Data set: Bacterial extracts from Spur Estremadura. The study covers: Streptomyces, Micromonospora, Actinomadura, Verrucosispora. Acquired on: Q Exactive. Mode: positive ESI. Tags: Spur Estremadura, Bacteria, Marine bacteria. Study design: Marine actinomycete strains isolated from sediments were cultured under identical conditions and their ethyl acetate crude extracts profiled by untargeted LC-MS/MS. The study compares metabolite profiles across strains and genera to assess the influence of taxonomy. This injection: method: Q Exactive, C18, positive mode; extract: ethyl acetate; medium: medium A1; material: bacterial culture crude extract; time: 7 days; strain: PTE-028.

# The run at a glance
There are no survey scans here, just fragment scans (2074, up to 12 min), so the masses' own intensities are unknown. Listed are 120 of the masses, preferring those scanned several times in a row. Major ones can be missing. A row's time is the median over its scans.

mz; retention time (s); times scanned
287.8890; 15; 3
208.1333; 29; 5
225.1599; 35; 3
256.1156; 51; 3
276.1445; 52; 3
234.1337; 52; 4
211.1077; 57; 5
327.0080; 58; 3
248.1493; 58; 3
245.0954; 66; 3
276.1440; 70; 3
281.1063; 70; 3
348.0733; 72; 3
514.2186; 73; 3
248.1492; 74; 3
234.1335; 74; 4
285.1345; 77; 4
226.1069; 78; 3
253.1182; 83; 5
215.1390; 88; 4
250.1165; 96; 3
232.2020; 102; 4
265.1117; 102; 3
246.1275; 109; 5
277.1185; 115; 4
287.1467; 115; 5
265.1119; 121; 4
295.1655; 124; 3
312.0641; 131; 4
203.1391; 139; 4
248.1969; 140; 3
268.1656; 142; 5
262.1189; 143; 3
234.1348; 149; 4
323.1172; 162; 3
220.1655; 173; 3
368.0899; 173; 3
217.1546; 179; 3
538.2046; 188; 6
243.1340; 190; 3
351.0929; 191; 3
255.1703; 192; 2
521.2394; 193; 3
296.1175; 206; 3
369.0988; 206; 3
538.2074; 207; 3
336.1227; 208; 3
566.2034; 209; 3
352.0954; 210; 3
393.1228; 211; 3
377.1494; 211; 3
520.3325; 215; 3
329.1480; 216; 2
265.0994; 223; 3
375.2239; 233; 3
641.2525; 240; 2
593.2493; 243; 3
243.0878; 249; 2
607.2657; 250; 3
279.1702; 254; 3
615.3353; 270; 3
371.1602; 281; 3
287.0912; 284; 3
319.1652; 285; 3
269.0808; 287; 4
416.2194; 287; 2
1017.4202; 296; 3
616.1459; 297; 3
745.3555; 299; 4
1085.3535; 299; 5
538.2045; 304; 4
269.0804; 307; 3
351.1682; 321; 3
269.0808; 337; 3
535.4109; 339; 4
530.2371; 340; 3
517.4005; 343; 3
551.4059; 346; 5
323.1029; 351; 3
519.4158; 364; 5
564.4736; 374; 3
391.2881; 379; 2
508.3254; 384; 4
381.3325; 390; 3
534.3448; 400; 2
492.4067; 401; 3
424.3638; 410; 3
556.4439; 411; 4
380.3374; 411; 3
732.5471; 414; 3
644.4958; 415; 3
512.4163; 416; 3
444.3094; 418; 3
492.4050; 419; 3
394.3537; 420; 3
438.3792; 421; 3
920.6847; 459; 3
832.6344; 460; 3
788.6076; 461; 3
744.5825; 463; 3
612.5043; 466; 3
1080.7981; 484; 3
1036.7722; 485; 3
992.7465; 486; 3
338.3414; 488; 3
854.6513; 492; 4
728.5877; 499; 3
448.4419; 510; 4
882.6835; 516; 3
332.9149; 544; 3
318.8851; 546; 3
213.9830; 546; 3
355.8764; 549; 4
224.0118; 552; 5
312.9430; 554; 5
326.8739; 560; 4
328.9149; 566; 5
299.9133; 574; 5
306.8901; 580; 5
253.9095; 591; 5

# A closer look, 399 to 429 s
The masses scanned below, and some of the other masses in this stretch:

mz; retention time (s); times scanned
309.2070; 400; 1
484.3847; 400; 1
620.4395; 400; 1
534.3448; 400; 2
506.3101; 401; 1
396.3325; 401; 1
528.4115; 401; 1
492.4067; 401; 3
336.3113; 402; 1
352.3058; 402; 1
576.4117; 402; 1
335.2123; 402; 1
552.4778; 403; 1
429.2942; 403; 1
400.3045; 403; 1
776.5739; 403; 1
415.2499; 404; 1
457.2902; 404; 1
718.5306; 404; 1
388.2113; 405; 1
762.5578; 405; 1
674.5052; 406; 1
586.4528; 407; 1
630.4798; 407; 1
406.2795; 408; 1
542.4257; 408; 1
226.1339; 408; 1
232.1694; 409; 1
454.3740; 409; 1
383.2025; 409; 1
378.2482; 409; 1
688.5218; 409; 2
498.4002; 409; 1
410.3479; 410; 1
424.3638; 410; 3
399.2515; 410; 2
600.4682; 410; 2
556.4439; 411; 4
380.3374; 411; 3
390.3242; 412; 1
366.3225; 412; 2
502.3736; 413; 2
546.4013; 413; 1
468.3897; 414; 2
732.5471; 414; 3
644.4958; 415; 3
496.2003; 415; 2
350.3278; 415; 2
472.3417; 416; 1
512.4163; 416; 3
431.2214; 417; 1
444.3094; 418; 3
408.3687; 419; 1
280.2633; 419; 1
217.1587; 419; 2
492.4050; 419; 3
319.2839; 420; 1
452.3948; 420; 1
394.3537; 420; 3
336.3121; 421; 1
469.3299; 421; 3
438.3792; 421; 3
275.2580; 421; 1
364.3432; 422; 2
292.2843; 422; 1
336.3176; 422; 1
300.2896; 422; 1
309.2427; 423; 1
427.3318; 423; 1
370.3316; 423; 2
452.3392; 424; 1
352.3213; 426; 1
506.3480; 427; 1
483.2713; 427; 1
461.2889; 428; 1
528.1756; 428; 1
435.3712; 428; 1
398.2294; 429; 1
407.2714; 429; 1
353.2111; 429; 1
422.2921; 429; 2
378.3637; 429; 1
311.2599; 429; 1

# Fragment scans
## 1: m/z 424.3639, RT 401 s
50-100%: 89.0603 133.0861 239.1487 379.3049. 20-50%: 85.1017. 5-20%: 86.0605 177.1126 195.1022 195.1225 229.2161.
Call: Tentatively Laureth-5, CCCCCCCCCCCCOCCOCCOCCOCCOCCO or a related isomer (C22H46O6, [M+NH4]+). Class: Organooxygen compounds.
Assigned peaks:
85.1017 C6H13+
195.1225 C8H19O5+
229.2161 C14H29O2+
239.1487 C10H23O6+ (loss of C12H27N)
379.3049 C20H43O6+ (loss of C2H7N)

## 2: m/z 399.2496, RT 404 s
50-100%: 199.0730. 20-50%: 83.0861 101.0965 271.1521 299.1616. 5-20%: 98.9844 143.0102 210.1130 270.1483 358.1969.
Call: [M+H]+ of C18H39O7P, probably Tri(butoxyethyl)phosphate, CCCCOCCOP(=O)(OCCOCCCC)OCCOCCCC. Class: Organic phosphoric acids and derivatives.
Assigned peaks:
83.0861 C6H11+
98.9844 H4O4P+
101.0965 C6H13O+ (piece *CCOCCCC)
143.0102 C2H8O5P+
199.0730 C6H16O5P+
299.1616 C12H28O6P+ (piece *OP(=O)(OCCOCCCC)OCCOCCCC)
Structure candidates for C18H39O7P [M+H]+, most likely first:
90% Tri(butoxyethyl)phosphate, CCCCOCCOP(=O)(OCCOCCCC)OCCOCCCC
10% not listed

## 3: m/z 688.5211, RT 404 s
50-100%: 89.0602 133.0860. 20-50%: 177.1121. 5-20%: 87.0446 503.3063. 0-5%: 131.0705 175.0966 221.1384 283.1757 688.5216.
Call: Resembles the [M+NH4]+ spectrum of Polidocanol (CCCCCCCCCCCCOCCOCCOCCOCCOCCOCCOCCOCCOCCO, m/z 600.4681); the precursor differs by +C4H8O2. Ion C34H74NO12+, neutral C34H70O12. The link is tentative.
Assigned peaks:
87.0446 C4H7O2+
89.0602 C4H9O2+
131.0705 C6H11O3+
133.0860 C6H13O3+
175.0966 C8H15O4+
177.1121 C8H17O4+
221.1384 C10H21O5+
283.1757 C12H27O7+
503.3063 C22H47O12+ (loss of C12H27N)
688.5216 precursor

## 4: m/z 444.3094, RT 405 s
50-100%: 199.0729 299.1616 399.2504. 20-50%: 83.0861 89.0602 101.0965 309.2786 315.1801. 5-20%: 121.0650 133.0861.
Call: Best ion formula, uncertain: C20H47NO7P+. This scan alone may not settle the call.
Assigned peaks:
83.0861 C6H11+
89.0602 C4H9O2+
101.0965 C6H13O+
121.0650 C8H9O+
133.0861 C6H13O3+
199.0729 C6H16O5P+
299.1616 C12H28O6P+ (loss of C8H19NO)
399.2504 C18H40O7P+ (loss of C2H7N)

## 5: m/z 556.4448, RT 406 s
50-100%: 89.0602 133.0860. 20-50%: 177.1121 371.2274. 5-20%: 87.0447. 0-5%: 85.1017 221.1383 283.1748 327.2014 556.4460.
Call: Likely Octaethylene glycol monododecyl ether, CCCCCCCCCCCCOCCOCCOCCOCCOCCOCCOCCOCCO or a close isomer (C28H58O9, [M+NH4]+). Class: Organooxygen compounds.
Assigned peaks:
87.0447 C4H7O2+
89.0602 C4H9O2+
133.0860 C6H13O3+
177.1121 C8H17O4+
283.1748 C12H27O7+
371.2274 C16H35O9+ (loss of C12H27N)
556.4460 precursor

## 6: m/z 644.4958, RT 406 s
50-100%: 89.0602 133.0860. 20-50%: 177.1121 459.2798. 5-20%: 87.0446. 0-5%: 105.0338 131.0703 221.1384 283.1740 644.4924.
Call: Level 3: related to the [M+NH4]+ ion of Polidocanol, CCCCCCCCCCCCOCCOCCOCCOCCOCCOCCOCCOCCOCCO, with +C2H4O (+44.0262 Da). So [M+NH4]+ of C32H66O11. Treat the relationship as a lead only.
Assigned peaks:
87.0446 C4H7O2+
89.0602 C4H9O2+
131.0703 C6H11O3+
133.0860 C6H13O3+
177.1121 C8H17O4+
221.1384 C10H21O5+
283.1740 C12H27O7+
459.2798 C20H43O11+ (loss of C12H27N)
644.4924 precursor

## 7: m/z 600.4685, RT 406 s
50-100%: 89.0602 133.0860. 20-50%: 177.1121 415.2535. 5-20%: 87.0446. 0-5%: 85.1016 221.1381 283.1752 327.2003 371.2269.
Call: Likely Polidocanol, CCCCCCCCCCCCOCCOCCOCCOCCOCCOCCOCCOCCOCCO or a close isomer (C30H62O10, [M+NH4]+). Class: Organooxygen compounds.
Assigned peaks:
87.0446 C4H7O2+
89.0602 C4H9O2+
133.0860 C6H13O3+
177.1121 C8H17O4+
221.1381 C10H21O5+
415.2535 C18H39O10+ (loss of C12H27N)

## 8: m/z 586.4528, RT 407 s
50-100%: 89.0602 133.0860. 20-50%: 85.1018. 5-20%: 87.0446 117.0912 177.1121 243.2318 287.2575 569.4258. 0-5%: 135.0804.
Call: Tentatively CCCCCCCCCCCOCCOCCOCCOCCOCCOCCOCCOCCOCCO or a related isomer (C29H60O10, [M+NH4]+). Class: Organooxygen compounds.
Assigned peaks:
85.1018 C6H13+
87.0446 C4H7O2+
89.0602 C4H9O2+
117.0912 C6H13O2+
133.0860 C6H13O3+
135.0804 C9H11O+
177.1121 C8H17O4+
243.2318 C15H31O2+
287.2575 C17H35O3+
569.4258 C29H61O10+ (loss of NH3)

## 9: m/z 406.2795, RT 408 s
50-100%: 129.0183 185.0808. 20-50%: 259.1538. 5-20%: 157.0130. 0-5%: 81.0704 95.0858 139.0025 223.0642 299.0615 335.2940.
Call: Likely formula C20H36O7 ([M+NH4]+, ion C20H40NO7+). Class: Carboxylic acids and derivatives.
Assigned peaks:
129.0183 C5H5O4+
157.0130 C6H5O5+
185.0808 C9H13O4+
259.1538 C13H23O5+ (loss of C7H17NO2)
Structure candidates for C20H36O7 [M+NH4]+, most likely first:
28% CCCCCCOC(=O)C(O)(CC(=O)OCCCC)CC(=O)OCCCC
15% CCCCCCOC(=O)CC(O)(CC(=O)OCCCC)C(=O)OCCCC (in silico)
4% tributyl 2-ethoxypropane-1,2,3-tricarboxylate, CCCCOC(=O)CC(CC(=O)OCCCC)(OCC)C(=O)OCCCC
53% not listed

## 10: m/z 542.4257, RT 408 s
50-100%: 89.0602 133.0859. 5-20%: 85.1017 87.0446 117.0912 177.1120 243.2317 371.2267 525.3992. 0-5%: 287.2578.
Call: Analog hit: Polidocanol | CCCCCCCCCCCCOCCOCCOCCOCCOCCOCCOCCOCCOCCO | [M+NH4]+ | delta -58.0419 | -C3H6O. Likely C27H56O9, observed as [M+NH4]+. The link is tentative.
Assigned peaks:
85.1017 C6H13+
87.0446 C4H7O2+
89.0602 C4H9O2+
117.0912 C6H13O2+
133.0859 C6H13O3+
177.1120 C8H17O4+
243.2317 C15H31O2+
371.2267 C16H35O9+ (loss of C11H25N)
525.3992 C27H57O9+ (loss of NH3)

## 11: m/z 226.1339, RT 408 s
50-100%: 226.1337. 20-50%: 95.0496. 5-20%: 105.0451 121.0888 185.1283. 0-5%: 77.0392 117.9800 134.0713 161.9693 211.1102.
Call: [M+H]+ of C14H15N3; best candidate, uncertain: 4-(Dimethylamino)azobenzene, CN(C)c1ccc(N=Nc2ccccc2)cc1.

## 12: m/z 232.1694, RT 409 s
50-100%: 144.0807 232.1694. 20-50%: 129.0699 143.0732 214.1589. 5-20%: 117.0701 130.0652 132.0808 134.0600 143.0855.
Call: The ion is C15H22NO+.
Assigned peaks:
117.0701 C9H9+ (loss of C6H13NO)
129.0699 C10H9+ (loss of C5H13NO)
130.0652 C9H8N+ (loss of C6H14O)
132.0808 C9H10N+ (loss of C6H12O)
134.0600 C8H8NO+ (loss of C7H14)
143.0732 C10H9N+•
143.0855 C11H11+ (loss of C4H11NO)
144.0807 C10H10N+ (loss of C5H12O)
214.1589 C15H20N+ (loss of H2O)
232.1694 precursor

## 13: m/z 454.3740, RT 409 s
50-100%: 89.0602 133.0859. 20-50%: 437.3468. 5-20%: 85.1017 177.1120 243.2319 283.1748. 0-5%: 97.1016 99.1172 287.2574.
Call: Tentatively CCCCCCCCCCCOCCOCCOCCOCCOCCOCCO or a related isomer (C23H48O7, [M+NH4]+). Class: Organooxygen compounds.
Assigned peaks:
85.1017 C6H13+
89.0602 C4H9O2+
133.0859 C6H13O3+
177.1120 C8H17O4+
243.2319 C15H31O2+
283.1748 C12H27O7+ (loss of C11H25N)
437.3468 C23H49O7+ (loss of NH3)

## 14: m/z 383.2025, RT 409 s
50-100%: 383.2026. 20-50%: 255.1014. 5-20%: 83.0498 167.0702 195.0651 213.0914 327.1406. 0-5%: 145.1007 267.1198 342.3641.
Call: Best ion formula, uncertain: C18H32NaO7+. This ion alone may not settle the call.

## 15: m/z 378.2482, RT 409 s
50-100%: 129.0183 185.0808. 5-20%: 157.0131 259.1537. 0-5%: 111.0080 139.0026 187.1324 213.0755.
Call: [M+NH4]+ of Tributyl citrate (C18H32O7); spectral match. CCCCOC(=O)CC(O)(CC(=O)OCCCC)C(=O)OCCCC. Class: Organic acids and derivatives > Carboxylic acids and derivatives.
Assigned peaks:
111.0080 C5H3O3+
129.0183 C5H5O4+
157.0131 C6H5O5+
185.0808 C9H13O4+
259.1537 C13H23O5+ (loss of C5H13NO2)

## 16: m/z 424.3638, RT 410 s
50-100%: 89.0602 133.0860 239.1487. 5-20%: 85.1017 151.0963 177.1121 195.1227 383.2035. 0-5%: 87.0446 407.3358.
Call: Likely Laureth-5, CCCCCCCCCCCCOCCOCCOCCOCCOCCO or a close isomer (C22H46O6, [M+NH4]+). Class: Organooxygen compounds.
Assigned peaks:
85.1017 C6H13+
151.0963 C6H15O4+
195.1227 C8H19O5+
239.1487 C10H23O6+ (loss of C12H27N)
Structure candidates for C22H46O6 [M+NH4]+, most likely first:
48% Laureth-5, CCCCCCCCCCCCOCCOCCOCCOCCOCCO
17% CCCCCCCCCCC(C)OCCOCCOCCOCCOCCO
9% CCCCCCCCCC(CC)OCCOCCOCCOCCOCCO
4% CCCCCCCC(CCCC)OCCOCCOCCOCCOCCO
22% not listed

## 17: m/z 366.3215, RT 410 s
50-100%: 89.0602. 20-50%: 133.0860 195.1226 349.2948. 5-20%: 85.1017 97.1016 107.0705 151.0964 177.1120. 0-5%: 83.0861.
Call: Likely formula C19H40O5 ([M+NH4]+, ion C19H44NO5+). Class: Organooxygen compounds.
Assigned peaks:
83.0861 C6H11+
85.1017 C6H13+
97.1016 C7H13+
107.0705 C4H11O3+
151.0964 C6H15O4+
195.1226 C8H19O5+ (loss of C11H25N)
349.2948 C19H41O5+ (loss of NH3)
Structure candidates for C19H40O5 [M+NH4]+, most likely first:
49% 2-[2-[2-(2-undecoxyethoxy)ethoxy]ethoxy]ethanol, CCCCCCCCCCCOCCOCCOCCOCCO
51% not listed

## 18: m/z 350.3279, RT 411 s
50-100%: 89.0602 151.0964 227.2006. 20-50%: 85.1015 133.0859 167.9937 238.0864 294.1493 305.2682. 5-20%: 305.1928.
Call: Likely formula C19H40O4 ([M+NH4]+, ion C19H44NO4+). This scan alone may not settle the call.
Assigned peaks:
85.1015 C6H13+
151.0964 C6H15O4+ (loss of C13H29N)
305.2682 C17H37O4+ (loss of C2H7N)
Structure candidates for C19H40O4 [M+NH4]+, most likely first:
40% 2-[2-(2-tridecoxyethoxy)ethoxy]ethanol, CCCCCCCCCCCCCOCCOCCOCCO
60% not listed

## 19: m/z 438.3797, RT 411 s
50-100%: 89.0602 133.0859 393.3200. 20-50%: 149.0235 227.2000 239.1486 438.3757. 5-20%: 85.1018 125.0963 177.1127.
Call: Tentatively 2-[2-[2-[2-(2-tridecoxyethoxy)ethoxy]ethoxy]ethoxy]ethanol, CCCCCCCCCCCCCOCCOCCOCCOCCOCCO or a related isomer (C23H48O6, [M+NH4]+). Class: Organooxygen compounds.
Assigned peaks:
85.1018 C6H13+
125.0963 C8H13O+
227.2000 C14H27O2+
239.1486 C10H23O6+ (loss of C13H29N)
393.3200 C21H45O6+ (loss of C2H7N)
438.3757 precursor
Structure candidates for C23H48O6 [M+NH4]+, most likely first:
44% 2-[2-[2-[2-(2-tridecoxyethoxy)ethoxy]ethoxy]ethoxy]ethanol, CCCCCCCCCCCCCOCCOCCOCCOCCOCCO
56% not listed

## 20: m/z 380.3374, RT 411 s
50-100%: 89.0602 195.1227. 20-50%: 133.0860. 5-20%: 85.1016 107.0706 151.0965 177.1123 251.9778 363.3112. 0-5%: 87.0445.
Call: Tentatively 3,6,9,12-Tetraoxatetracosan-1-ol, CCCCCCCCCCCCOCCOCCOCCOCCO or a related isomer (C20H42O5, [M+NH4]+). Class: Organooxygen compounds.
Assigned peaks:
85.1016 C6H13+
107.0706 C4H11O3+
151.0965 C6H15O4+
195.1227 C8H19O5+ (loss of C12H27N)
363.3112 C20H43O5+ (loss of NH3)

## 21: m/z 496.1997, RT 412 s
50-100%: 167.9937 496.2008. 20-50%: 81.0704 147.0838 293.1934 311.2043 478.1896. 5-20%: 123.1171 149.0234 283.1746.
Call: Precursor loses H2O to 478.1896. Formula candidates: C24H34NO8S+, score 0.85. The first would be C24H33NO8S as [M+H]+. Assuming C24H34NO8S+: assigned product ions: 478.1896 C24H32NO7S+, 311.2043 C18H31O2S+, 293.1934 C18H29OS+, 283.1746 C12H27O7+, 149.0234 C8H5O3+, 147.0838 C7H15OS+, 123.1171 C9H15+, 81.0704 C6H9+. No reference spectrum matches.

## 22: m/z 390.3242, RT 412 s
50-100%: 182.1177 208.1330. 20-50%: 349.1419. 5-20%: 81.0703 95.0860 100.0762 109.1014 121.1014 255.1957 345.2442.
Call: By mass alone: 121.1014 C9H13+, 109.1014 C8H13+, 100.0762 C5H10NO+, 95.0860 C7H11+, 81.0703 C6H9+. No confident formula. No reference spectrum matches.

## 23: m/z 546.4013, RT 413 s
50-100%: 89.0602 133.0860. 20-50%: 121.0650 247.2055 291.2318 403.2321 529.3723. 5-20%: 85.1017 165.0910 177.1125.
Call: The ion is C29H56NO8+. Class: Benzene and substituted derivatives.
Assigned peaks:
85.1017 C6H13+
121.0650 C8H9O+
165.0910 C10H13O2+
247.2055 C17H27O+
291.2318 C19H31O2+
403.2321 C20H35O8+ (loss of C9H21N)
529.3723 C29H53O8+ (loss of NH3)

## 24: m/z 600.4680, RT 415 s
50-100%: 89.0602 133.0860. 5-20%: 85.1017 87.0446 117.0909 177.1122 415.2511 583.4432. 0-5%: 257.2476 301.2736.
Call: Likely formula C30H62O10 ([M+NH4]+, ion C30H66NO10+). Class: Organooxygen compounds.
Assigned peaks:
85.1017 C6H13+
87.0446 C4H7O2+
89.0602 C4H9O2+
117.0909 C6H13O2+
133.0860 C6H13O3+
177.1122 C8H17O4+
257.2476 C16H33O2+
301.2736 C18H37O3+
583.4432 C30H63O10+ (loss of NH3)
Structure candidates for C30H62O10 [M+NH4]+, most likely first:
51% CCCCCCCCCCOCC(C)OCC(C)OCCOCCOCCOCCOCCOCCOCCO
3% Polidocanol, CCCCCCCCCCCCOCCOCCOCCOCCOCCOCCOCCOCCOCCO
46% not listed

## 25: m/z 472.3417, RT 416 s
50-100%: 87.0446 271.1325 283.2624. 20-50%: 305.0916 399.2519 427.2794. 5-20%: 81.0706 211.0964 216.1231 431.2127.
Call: Best ion formula, uncertain: C29H46NO4+.
Assigned peaks:
81.0706 C6H9+
87.0446 C4H7O2+
211.0964 C11H15O4+
216.1231 C10H18NO4+
271.1325 C17H19O3+
283.2624 C18H35O2+ (loss of C11H11NO2)
399.2519 C25H35O4+ (loss of C4H11N)

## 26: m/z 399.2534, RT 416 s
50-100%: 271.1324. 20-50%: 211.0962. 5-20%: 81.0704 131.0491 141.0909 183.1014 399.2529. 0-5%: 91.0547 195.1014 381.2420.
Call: The ion is C25H35O4+.
Assigned peaks:
81.0704 C6H9+
131.0491 C9H7O+
141.0909 C8H13O2+
183.1014 C10H15O3+
211.0962 C11H15O4+ (loss of C14H20)
271.1324 C17H19O3+ (loss of C8H16O)
381.2420 C25H33O3+ (loss of H2O)
399.2529 precursor

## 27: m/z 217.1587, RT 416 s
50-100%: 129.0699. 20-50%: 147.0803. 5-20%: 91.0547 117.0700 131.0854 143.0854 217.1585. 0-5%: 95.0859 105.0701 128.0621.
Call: The ion is C15H21O+. Class: Cinnamaldehydes.
Assigned peaks:
91.0547 C7H7+ (loss of C8H14O)
117.0700 C9H9+ (loss of C6H12O)
129.0699 C10H9+ (loss of C5H12O)
131.0854 C10H11+ (loss of C5H10O)
143.0854 C11H11+ (loss of C4H10O)
147.0803 C10H11O+ (loss of C5H10)
217.1585 precursor

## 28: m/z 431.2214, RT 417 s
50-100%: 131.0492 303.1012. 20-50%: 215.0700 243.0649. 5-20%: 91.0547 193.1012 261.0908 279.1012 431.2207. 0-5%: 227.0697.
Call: Formula candidates: C28H31O4+, score 0.89; C20H35N2O6S+, score 0.09. The first would be C28H30O4 as [M+H]+. Assuming C28H31O4+: fragment formulas: 303.1012 C20H15O3+, 279.1012 C18H15O3+, 261.0908 C18H13O2+, 243.0649 C14H11O4+, 227.0697 C14H11O3+, 215.0700 C13H11O3+, 193.1012 C15H13+, 131.0492 C9H7O+, 91.0547 C7H7+. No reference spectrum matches.

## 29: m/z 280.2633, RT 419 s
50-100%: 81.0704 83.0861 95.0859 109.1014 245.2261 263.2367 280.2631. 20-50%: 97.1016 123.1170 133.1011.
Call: The ion is C18H34NO+. Class: Fatty Acyls.
Assigned peaks:
81.0704 C6H9+ (loss of C12H25NO)
83.0861 C6H11+ (loss of C12H23NO)
95.0859 C7H11+ (loss of C11H23NO)
97.1016 C7H13+ (loss of C11H21NO)
109.1014 C8H13+ (loss of C10H21NO)
123.1170 C9H15+ (loss of C9H19NO)
133.1011 C10H13+
245.2261 C18H29+ (loss of H2O + NH3)
263.2367 C18H31O+ (loss of NH3)
280.2631 precursor

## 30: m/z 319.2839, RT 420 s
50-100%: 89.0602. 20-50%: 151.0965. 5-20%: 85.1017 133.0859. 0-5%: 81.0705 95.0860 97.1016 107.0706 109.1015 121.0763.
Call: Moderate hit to Triethylene Glycol Monododecyl Ether, CCCCCCCCCCCCOCCOCCOCCO; C18H38O4 as [M+H]+. The formula is firmer than the structure. Chain isomers are possible.
Assigned peaks:
85.1017 C6H13+
97.1016 C7H13+
107.0706 C4H11O3+
151.0965 C6H15O4+ (loss of C12H24)

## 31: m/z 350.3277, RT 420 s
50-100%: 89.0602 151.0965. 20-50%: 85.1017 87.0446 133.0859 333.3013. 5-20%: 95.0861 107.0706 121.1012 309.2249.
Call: Likely formula C19H40O4 ([M+NH4]+, ion C19H44NO4+). Class: Organooxygen compounds.
Assigned peaks:
85.1017 C6H13+
87.0446 C4H7O2+
95.0861 C7H11+
107.0706 C4H11O3+
121.1012 C9H13+
151.0965 C6H15O4+ (loss of C13H29N)
333.3013 C19H41O4+ (loss of NH3)
Structure candidates for C19H40O4 [M+NH4]+, most likely first:
50% 2-[2-(2-tridecoxyethoxy)ethoxy]ethanol, CCCCCCCCCCCCCOCCOCCOCCO
9% 2-[2-(2-tridecan-2-yloxyethoxy)ethoxy]ethanol, CCCCCCCCCCCC(C)OCCOCCOCCO
41% not listed

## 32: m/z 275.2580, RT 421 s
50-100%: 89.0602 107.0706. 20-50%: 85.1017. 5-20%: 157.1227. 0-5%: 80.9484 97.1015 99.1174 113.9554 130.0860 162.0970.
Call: Likely 2-(2-dodecoxyethoxy)ethanol, CCCCCCCCCCCCOCCOCCO or a close isomer (C16H34O3, [M+H]+). Class: Organooxygen compounds.
Assigned peaks:
85.1017 C6H13+ (loss of C10H22O3)
107.0706 C4H11O3+ (loss of C12H24)

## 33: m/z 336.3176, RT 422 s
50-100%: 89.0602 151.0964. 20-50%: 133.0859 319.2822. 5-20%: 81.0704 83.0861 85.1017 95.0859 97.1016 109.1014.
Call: By mass alone: 109.1014 C8H13+, 97.1016 C7H13+, 95.0859 C7H11+, 89.0602 C4H9O2+, 85.1017 C6H13+, 83.0861 C6H11+, 81.0704 C6H9+. Often a marker: 89.0602 (polyethylene glycol unit); isomers are possible. No confident formula. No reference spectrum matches.

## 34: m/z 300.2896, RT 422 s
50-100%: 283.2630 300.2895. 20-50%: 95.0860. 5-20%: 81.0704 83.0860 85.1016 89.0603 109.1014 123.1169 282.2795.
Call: Likely Palmitoylethanolamide, CCCCCCCCCCCCCCCC(=O)NCCO or a close isomer (C18H37NO2, [M+H]+). Class: Organonitrogen compounds.
Assigned peaks:
81.0704 C6H9+
83.0860 C6H11+
85.1016 C6H13+
95.0860 C7H11+
109.1014 C8H13+
123.1169 C9H15+
282.2795 C18H36NO+ (loss of H2O)
283.2630 C18H35O2+ (loss of NH3)
300.2895 precursor

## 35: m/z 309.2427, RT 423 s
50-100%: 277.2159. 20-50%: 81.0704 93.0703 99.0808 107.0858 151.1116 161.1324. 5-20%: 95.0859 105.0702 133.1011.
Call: Probably FA 18:3;O methyl ester, C19H32O3, as [M+H]+.
Assigned peaks:
81.0704 C6H9+
93.0703 C7H9+
95.0859 C7H11+
99.0808 C6H11O+
105.0702 C8H9+
107.0858 C8H11+
133.1011 C10H13+ (loss of C9H20O3)
151.1116 C10H15O+ (loss of C9H18O2)
161.1324 C12H17+ (loss of C7H16O3)
277.2159 C18H29O2+ (loss of CH4O)

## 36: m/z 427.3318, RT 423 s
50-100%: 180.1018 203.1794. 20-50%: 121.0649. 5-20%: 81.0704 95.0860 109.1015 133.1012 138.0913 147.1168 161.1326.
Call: Best ion formula, uncertain: C27H43N2O2+.
Assigned peaks:
81.0704 C6H9+
95.0860 C7H11+
109.1015 C8H13+
121.0649 C8H9O+
133.1012 C10H13+
138.0913 C8H12NO+
147.1168 C11H15+
161.1326 C12H17+
180.1018 C10H14NO2+
203.1794 C15H23+

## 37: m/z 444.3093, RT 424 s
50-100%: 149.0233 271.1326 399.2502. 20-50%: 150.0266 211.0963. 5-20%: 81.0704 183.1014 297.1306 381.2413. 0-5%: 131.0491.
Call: Precursor loses C2H7N to 399.2502. By mass alone: 81.0704 C6H9+. No confident formula. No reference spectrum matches.

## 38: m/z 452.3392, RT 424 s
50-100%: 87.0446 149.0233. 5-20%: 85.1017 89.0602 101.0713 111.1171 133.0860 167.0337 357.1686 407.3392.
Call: Best ion formula, uncertain: C26H46NO5+.
Assigned peaks:
85.1017 C6H13+
87.0446 C4H7O2+
111.1171 C8H15+
149.0233 C8H5O3+
167.0337 C8H7O4+

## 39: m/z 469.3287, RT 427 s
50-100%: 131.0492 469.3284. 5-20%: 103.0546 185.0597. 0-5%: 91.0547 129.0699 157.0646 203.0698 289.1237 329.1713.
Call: Likely formula C28H46O4 ([M+Na]+, ion C28H46NaO4+). This scan alone may not settle the call.
Assigned peaks:
103.0546 C8H7+
131.0492 C9H7O+
185.0597 C12H9O2+
469.3284 precursor
Structure candidates for C28H46O4 [M+Na]+, most likely first:
29% Didecyl phthalate, CCCCCCCCCCOC(=O)c1ccccc1C(=O)OCCCCCCCCCC
9% bis(3-ethyl-2-methylheptan-2-yl) benzene-1,2-dicarboxylate, CCCCC(CC)C(C)(C)OC(=O)c1ccccc1C(=O)OC(C)(C)C(CC)CCCC
7% didecan-2-yl benzene-1,2-dicarboxylate, CCCCCCCCC(C)OC(=O)c1ccccc1C(=O)OC(C)CCCCCCCC
4% bis(2-propylheptyl) benzene-1,2-dicarboxylate, CCCCCC(CCC)COC(=O)c1ccccc1C(=O)OCC(CCC)CCCCC
51% not listed

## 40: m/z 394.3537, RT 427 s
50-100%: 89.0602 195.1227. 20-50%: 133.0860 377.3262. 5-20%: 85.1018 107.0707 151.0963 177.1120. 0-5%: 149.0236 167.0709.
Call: Likely formula C21H44O5 ([M+NH4]+, ion C21H48NO5+). Class: Organooxygen compounds.
Assigned peaks:
85.1018 C6H13+
107.0707 C4H11O3+
151.0963 C6H15O4+
195.1227 C8H19O5+ (loss of C13H29N)
377.3262 C21H45O5+ (loss of NH3)
Structure candidates for C21H44O5 [M+NH4]+, most likely first:
13% 2-[2-[2-(2-tridecoxyethoxy)ethoxy]ethoxy]ethanol, CCCCCCCCCCCCCOCCOCCOCCOCCO
6% 2-[2-[2-(2-tridecan-7-yloxyethoxy)ethoxy]ethoxy]ethanol, CCCCCCC(CCCCCC)OCCOCCOCCOCCO
4% CCCCCCCCCCCC(C)OCCOCCOCCOCCO (in silico)
77% not listed

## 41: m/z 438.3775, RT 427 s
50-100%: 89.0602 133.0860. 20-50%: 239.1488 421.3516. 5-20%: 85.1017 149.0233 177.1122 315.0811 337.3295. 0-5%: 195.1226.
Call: Likely formula C23H48O6 ([M+NH4]+, ion C23H52NO6+). Class: Organooxygen compounds.
Assigned peaks:
85.1017 C6H13+
195.1226 C8H19O5+
239.1488 C10H23O6+ (loss of C13H29N)
421.3516 C23H49O6+ (loss of NH3)

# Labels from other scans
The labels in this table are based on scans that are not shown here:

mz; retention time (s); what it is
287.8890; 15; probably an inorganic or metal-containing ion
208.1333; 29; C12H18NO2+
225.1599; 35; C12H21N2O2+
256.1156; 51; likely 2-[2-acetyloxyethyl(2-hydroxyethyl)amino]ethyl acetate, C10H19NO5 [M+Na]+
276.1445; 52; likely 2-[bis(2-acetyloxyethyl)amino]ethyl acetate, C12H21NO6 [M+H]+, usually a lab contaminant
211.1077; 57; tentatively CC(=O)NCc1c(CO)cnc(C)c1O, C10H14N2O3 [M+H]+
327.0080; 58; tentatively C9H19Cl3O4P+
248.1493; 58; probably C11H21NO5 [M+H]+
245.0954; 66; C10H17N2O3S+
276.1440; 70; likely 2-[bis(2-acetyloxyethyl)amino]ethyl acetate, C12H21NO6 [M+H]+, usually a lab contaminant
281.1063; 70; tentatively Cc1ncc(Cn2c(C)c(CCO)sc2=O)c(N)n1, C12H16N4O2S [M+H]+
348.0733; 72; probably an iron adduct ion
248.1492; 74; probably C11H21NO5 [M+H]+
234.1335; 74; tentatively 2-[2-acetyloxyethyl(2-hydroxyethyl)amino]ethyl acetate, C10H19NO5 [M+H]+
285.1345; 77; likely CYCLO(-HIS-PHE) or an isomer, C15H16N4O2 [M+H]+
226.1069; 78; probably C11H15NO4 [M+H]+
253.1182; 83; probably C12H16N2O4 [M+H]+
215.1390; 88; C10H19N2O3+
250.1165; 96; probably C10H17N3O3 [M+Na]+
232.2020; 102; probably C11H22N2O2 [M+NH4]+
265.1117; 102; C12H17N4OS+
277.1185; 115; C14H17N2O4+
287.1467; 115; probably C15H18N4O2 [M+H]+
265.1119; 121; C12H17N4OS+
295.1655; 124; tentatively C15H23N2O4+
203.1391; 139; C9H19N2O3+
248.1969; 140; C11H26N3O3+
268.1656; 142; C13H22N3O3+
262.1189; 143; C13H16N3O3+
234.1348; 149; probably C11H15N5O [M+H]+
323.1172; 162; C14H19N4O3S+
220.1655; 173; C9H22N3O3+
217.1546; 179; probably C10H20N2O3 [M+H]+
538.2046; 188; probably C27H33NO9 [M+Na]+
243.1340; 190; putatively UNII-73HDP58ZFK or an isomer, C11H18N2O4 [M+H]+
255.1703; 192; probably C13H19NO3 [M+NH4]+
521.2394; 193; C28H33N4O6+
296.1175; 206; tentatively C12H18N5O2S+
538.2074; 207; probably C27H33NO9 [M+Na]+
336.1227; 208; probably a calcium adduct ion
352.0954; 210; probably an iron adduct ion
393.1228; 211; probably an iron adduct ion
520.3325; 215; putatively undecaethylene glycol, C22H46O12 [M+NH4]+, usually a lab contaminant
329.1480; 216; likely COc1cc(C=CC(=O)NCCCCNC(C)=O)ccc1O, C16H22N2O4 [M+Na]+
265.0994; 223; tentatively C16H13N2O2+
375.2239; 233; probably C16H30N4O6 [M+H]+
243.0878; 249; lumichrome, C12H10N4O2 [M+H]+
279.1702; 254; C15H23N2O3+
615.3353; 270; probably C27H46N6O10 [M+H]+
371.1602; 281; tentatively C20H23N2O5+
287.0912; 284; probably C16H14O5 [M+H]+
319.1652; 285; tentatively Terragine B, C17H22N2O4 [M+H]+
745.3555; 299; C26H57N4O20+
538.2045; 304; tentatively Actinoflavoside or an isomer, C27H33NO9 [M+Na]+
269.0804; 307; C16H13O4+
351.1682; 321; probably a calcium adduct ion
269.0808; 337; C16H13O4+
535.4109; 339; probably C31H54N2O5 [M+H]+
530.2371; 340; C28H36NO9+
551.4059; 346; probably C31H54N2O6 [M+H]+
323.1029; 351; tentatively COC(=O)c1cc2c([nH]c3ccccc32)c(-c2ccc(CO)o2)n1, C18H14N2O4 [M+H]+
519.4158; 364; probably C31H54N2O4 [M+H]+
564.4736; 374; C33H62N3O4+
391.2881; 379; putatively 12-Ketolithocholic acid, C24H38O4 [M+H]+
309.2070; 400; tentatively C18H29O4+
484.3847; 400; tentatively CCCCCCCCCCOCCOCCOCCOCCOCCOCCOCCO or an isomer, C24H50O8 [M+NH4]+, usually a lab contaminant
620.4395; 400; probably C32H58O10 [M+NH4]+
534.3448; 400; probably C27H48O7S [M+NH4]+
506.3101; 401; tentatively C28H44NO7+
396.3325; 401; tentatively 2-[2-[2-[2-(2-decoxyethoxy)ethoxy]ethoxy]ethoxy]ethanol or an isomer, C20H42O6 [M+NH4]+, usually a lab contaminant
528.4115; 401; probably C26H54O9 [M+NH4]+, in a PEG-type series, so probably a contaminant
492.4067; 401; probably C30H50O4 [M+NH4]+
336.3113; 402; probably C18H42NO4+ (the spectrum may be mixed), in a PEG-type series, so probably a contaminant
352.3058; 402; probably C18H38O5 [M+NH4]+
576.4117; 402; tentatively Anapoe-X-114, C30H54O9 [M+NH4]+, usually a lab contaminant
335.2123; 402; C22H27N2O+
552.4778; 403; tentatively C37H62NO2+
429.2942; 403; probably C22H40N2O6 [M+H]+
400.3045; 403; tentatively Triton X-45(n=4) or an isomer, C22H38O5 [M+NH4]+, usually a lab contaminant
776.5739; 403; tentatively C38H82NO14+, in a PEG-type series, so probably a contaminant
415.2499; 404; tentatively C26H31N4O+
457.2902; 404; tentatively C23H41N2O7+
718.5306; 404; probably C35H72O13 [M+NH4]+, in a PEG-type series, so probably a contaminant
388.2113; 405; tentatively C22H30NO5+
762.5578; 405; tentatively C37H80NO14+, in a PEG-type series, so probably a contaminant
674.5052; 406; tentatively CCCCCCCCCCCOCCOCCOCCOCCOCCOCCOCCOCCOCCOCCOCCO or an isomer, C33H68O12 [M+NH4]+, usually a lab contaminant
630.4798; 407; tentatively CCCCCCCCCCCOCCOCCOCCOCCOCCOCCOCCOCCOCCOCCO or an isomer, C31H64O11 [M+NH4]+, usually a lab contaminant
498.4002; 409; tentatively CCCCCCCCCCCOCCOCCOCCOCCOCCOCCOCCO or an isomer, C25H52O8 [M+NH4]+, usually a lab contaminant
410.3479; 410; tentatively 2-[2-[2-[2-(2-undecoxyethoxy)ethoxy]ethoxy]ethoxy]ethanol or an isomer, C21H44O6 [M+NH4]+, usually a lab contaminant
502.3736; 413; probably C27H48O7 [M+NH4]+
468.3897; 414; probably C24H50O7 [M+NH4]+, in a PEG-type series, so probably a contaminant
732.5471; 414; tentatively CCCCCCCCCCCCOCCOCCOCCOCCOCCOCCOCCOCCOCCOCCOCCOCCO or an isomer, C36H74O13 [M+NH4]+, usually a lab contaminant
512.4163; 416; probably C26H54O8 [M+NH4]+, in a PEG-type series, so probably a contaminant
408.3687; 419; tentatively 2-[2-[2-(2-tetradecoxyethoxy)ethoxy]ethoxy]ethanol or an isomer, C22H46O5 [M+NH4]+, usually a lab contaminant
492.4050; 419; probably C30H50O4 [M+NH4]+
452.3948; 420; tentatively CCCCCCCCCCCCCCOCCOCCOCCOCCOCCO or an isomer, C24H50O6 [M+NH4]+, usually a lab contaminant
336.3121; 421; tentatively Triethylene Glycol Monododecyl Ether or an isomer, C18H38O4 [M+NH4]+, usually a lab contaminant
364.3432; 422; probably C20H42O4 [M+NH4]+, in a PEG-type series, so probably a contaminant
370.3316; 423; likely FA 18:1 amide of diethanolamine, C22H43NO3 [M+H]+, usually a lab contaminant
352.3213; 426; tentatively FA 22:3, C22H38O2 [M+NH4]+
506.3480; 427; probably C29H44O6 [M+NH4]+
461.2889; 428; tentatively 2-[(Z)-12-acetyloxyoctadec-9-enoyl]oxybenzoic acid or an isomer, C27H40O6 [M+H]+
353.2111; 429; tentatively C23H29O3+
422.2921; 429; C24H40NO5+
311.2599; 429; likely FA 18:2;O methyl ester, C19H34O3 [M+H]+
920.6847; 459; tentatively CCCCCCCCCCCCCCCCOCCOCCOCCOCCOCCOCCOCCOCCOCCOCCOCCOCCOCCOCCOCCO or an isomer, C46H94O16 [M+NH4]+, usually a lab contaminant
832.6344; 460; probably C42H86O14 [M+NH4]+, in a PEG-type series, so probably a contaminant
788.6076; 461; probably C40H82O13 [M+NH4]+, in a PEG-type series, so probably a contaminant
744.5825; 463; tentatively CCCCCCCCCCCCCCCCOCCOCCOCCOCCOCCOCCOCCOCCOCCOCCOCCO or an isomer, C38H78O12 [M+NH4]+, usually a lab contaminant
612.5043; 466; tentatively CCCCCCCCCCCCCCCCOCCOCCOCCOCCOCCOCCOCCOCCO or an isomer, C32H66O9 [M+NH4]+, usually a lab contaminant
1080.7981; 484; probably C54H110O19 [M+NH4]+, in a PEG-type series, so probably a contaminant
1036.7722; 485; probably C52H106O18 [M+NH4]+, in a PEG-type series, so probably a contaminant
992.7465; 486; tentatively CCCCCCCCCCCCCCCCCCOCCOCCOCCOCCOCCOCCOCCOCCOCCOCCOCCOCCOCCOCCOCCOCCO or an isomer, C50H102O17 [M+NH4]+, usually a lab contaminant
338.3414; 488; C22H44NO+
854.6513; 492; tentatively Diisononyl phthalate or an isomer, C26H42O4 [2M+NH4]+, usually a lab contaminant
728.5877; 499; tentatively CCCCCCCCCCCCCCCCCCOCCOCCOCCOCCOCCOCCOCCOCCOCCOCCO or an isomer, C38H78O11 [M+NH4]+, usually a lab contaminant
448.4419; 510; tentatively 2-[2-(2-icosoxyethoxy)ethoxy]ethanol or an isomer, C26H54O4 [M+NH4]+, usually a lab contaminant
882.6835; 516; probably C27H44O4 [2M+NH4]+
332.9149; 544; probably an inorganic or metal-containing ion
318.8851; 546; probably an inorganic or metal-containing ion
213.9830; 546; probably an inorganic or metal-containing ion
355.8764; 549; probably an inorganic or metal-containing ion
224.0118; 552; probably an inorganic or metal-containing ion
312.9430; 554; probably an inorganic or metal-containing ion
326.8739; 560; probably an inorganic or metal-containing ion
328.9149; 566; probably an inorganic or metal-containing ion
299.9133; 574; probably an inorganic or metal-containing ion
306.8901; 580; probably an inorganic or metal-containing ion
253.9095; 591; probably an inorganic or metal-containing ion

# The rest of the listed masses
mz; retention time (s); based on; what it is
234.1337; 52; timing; probably [M+H]+ of the molecule that gives 256.1156 (C10H19NO5)
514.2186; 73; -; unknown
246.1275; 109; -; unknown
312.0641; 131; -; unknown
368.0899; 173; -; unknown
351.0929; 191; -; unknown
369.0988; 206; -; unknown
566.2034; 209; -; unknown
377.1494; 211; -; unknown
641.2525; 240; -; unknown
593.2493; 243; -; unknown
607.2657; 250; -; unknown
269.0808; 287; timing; probably [M+H-H2O]+ of the molecule that gives 287.0912 (C16H14O5)
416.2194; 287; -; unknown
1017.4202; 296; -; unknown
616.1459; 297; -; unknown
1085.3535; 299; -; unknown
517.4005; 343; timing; probably [M+H-H2O]+ of the molecule that gives 535.4109 (C31H54N2O5)
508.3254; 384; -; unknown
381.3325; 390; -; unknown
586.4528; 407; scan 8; tentatively CCCCCCCCCCCOCCOCCOCCOCCOCCOCCOCCOCCOCCO or an isomer, C29H60O10 [M+NH4]+, usually a lab contaminant
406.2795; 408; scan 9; probably C20H36O7 [M+NH4]+
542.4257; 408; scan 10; probably C27H56O9 [M+NH4]+, in a PEG-type series, so probably a contaminant
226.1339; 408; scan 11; tentatively 4-(Dimethylamino)azobenzene, C14H15N3 [M+H]+
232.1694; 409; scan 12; C15H22NO+
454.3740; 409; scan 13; tentatively CCCCCCCCCCCOCCOCCOCCOCCOCCOCCO or an isomer, C23H48O7 [M+NH4]+, usually a lab contaminant
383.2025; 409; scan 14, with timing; probably [M+Na]+ of the molecule that gives 378.2482 (putatively Tributyl citrate), usually a lab contaminant
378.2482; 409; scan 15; putatively Tributyl citrate, C18H32O7 [M+NH4]+, usually a lab contaminant
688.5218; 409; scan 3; probably C34H70O12 [M+NH4]+, in a PEG-type series, so probably a contaminant
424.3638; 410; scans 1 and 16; likely Laureth-5 or an isomer, C22H46O6 [M+NH4]+, usually a lab contaminant
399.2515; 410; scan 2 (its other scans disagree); likely Tri(butoxyethyl)phosphate, C18H39O7P [M+H]+, usually a lab contaminant
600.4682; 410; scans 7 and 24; likely Polidocanol or an isomer, C30H62O10 [M+NH4]+, usually a lab contaminant
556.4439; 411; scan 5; likely Octaethylene glycol monododecyl ether or an isomer, C28H58O9 [M+NH4]+, usually a lab contaminant
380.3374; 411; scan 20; tentatively 3,6,9,12-Tetraoxatetracosan-1-ol or an isomer, C20H42O5 [M+NH4]+, usually a lab contaminant
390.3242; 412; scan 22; unknown
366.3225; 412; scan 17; probably C19H40O5 [M+NH4]+, in a PEG-type series, so probably a contaminant
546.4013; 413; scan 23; C29H56NO8+
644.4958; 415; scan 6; probably C32H66O11 [M+NH4]+, in a PEG-type series, so probably a contaminant
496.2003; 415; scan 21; unknown
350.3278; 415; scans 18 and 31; probably C19H40O4 [M+NH4]+
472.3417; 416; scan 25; tentatively C29H46NO4+
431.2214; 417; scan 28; unknown
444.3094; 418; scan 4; tentatively C20H47NO7P+
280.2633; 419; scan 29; C18H34NO+
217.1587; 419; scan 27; C15H21O+
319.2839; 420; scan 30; tentatively Triethylene Glycol Monododecyl Ether or an isomer, C18H38O4 [M+H]+, usually a lab contaminant
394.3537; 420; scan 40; probably C21H44O5 [M+NH4]+
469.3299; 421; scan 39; probably C28H46O4 [M+Na]+
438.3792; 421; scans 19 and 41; tentatively 2-[2-[2-[2-(2-tridecoxyethoxy)ethoxy]ethoxy]ethoxy]ethanol or an isomer, C23H48O6 [M+NH4]+, usually a lab contaminant
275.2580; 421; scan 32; likely 2-(2-dodecoxyethoxy)ethanol or an isomer, C16H34O3 [M+H]+, usually a lab contaminant
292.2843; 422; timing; probably [M+NH4]+ of the molecule that gives 275.2580 (likely 2-(2-dodecoxyethoxy)ethanol or an isomer), usually a lab contaminant
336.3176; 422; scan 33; unknown
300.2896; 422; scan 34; likely Palmitoylethanolamide or an isomer, C18H37NO2 [M+H]+
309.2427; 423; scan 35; likely FA 18:3;O methyl ester, C19H32O3 [M+H]+
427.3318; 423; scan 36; tentatively C27H43N2O2+
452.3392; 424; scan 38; tentatively C26H46NO5+
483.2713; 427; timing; probably [M+Na]+ of the molecule that gives 461.2889 (C27H40O6)
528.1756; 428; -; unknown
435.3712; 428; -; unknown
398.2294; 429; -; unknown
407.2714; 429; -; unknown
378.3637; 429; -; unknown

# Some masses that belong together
- At 51 s, 2 masses probably come from one molecule, likely 2-[2-acetyloxyethyl(2-hydroxyethyl)amino]ethyl acetate (C10H19NO5): 256.1156 [M+Na]+ and 234.1337 [M+H]+.
- At 284 s, 2 masses probably come from one molecule, C16H14O5: 287.0912 [M+H]+ and 269.0808 [M+H-H2O]+.
- At 339 s, 2 masses probably come from one molecule, C31H54N2O5: 535.4109 [M+H]+ and 517.4005 [M+H-H2O]+.
- At 409 s, 2 masses probably come from one molecule, putatively Tributyl citrate (C18H32O7), usually a lab contaminant: 378.2482 [M+NH4]+ and 383.2025 [M+Na]+.
- At 421 s, 2 masses probably come from one molecule, likely 2-(2-dodecoxyethoxy)ethanol or an isomer (C16H34O3), usually a lab contaminant: 275.2580 [M+H]+ and 292.2843 [M+NH4]+.
- At 428 s, 2 masses probably come from one molecule, tentatively 2-[(Z)-12-acetyloxyoctadec-9-enoyl]oxybenzoic acid or an isomer (C27H40O6): 461.2889 [M+H]+ and 483.2713 [M+Na]+.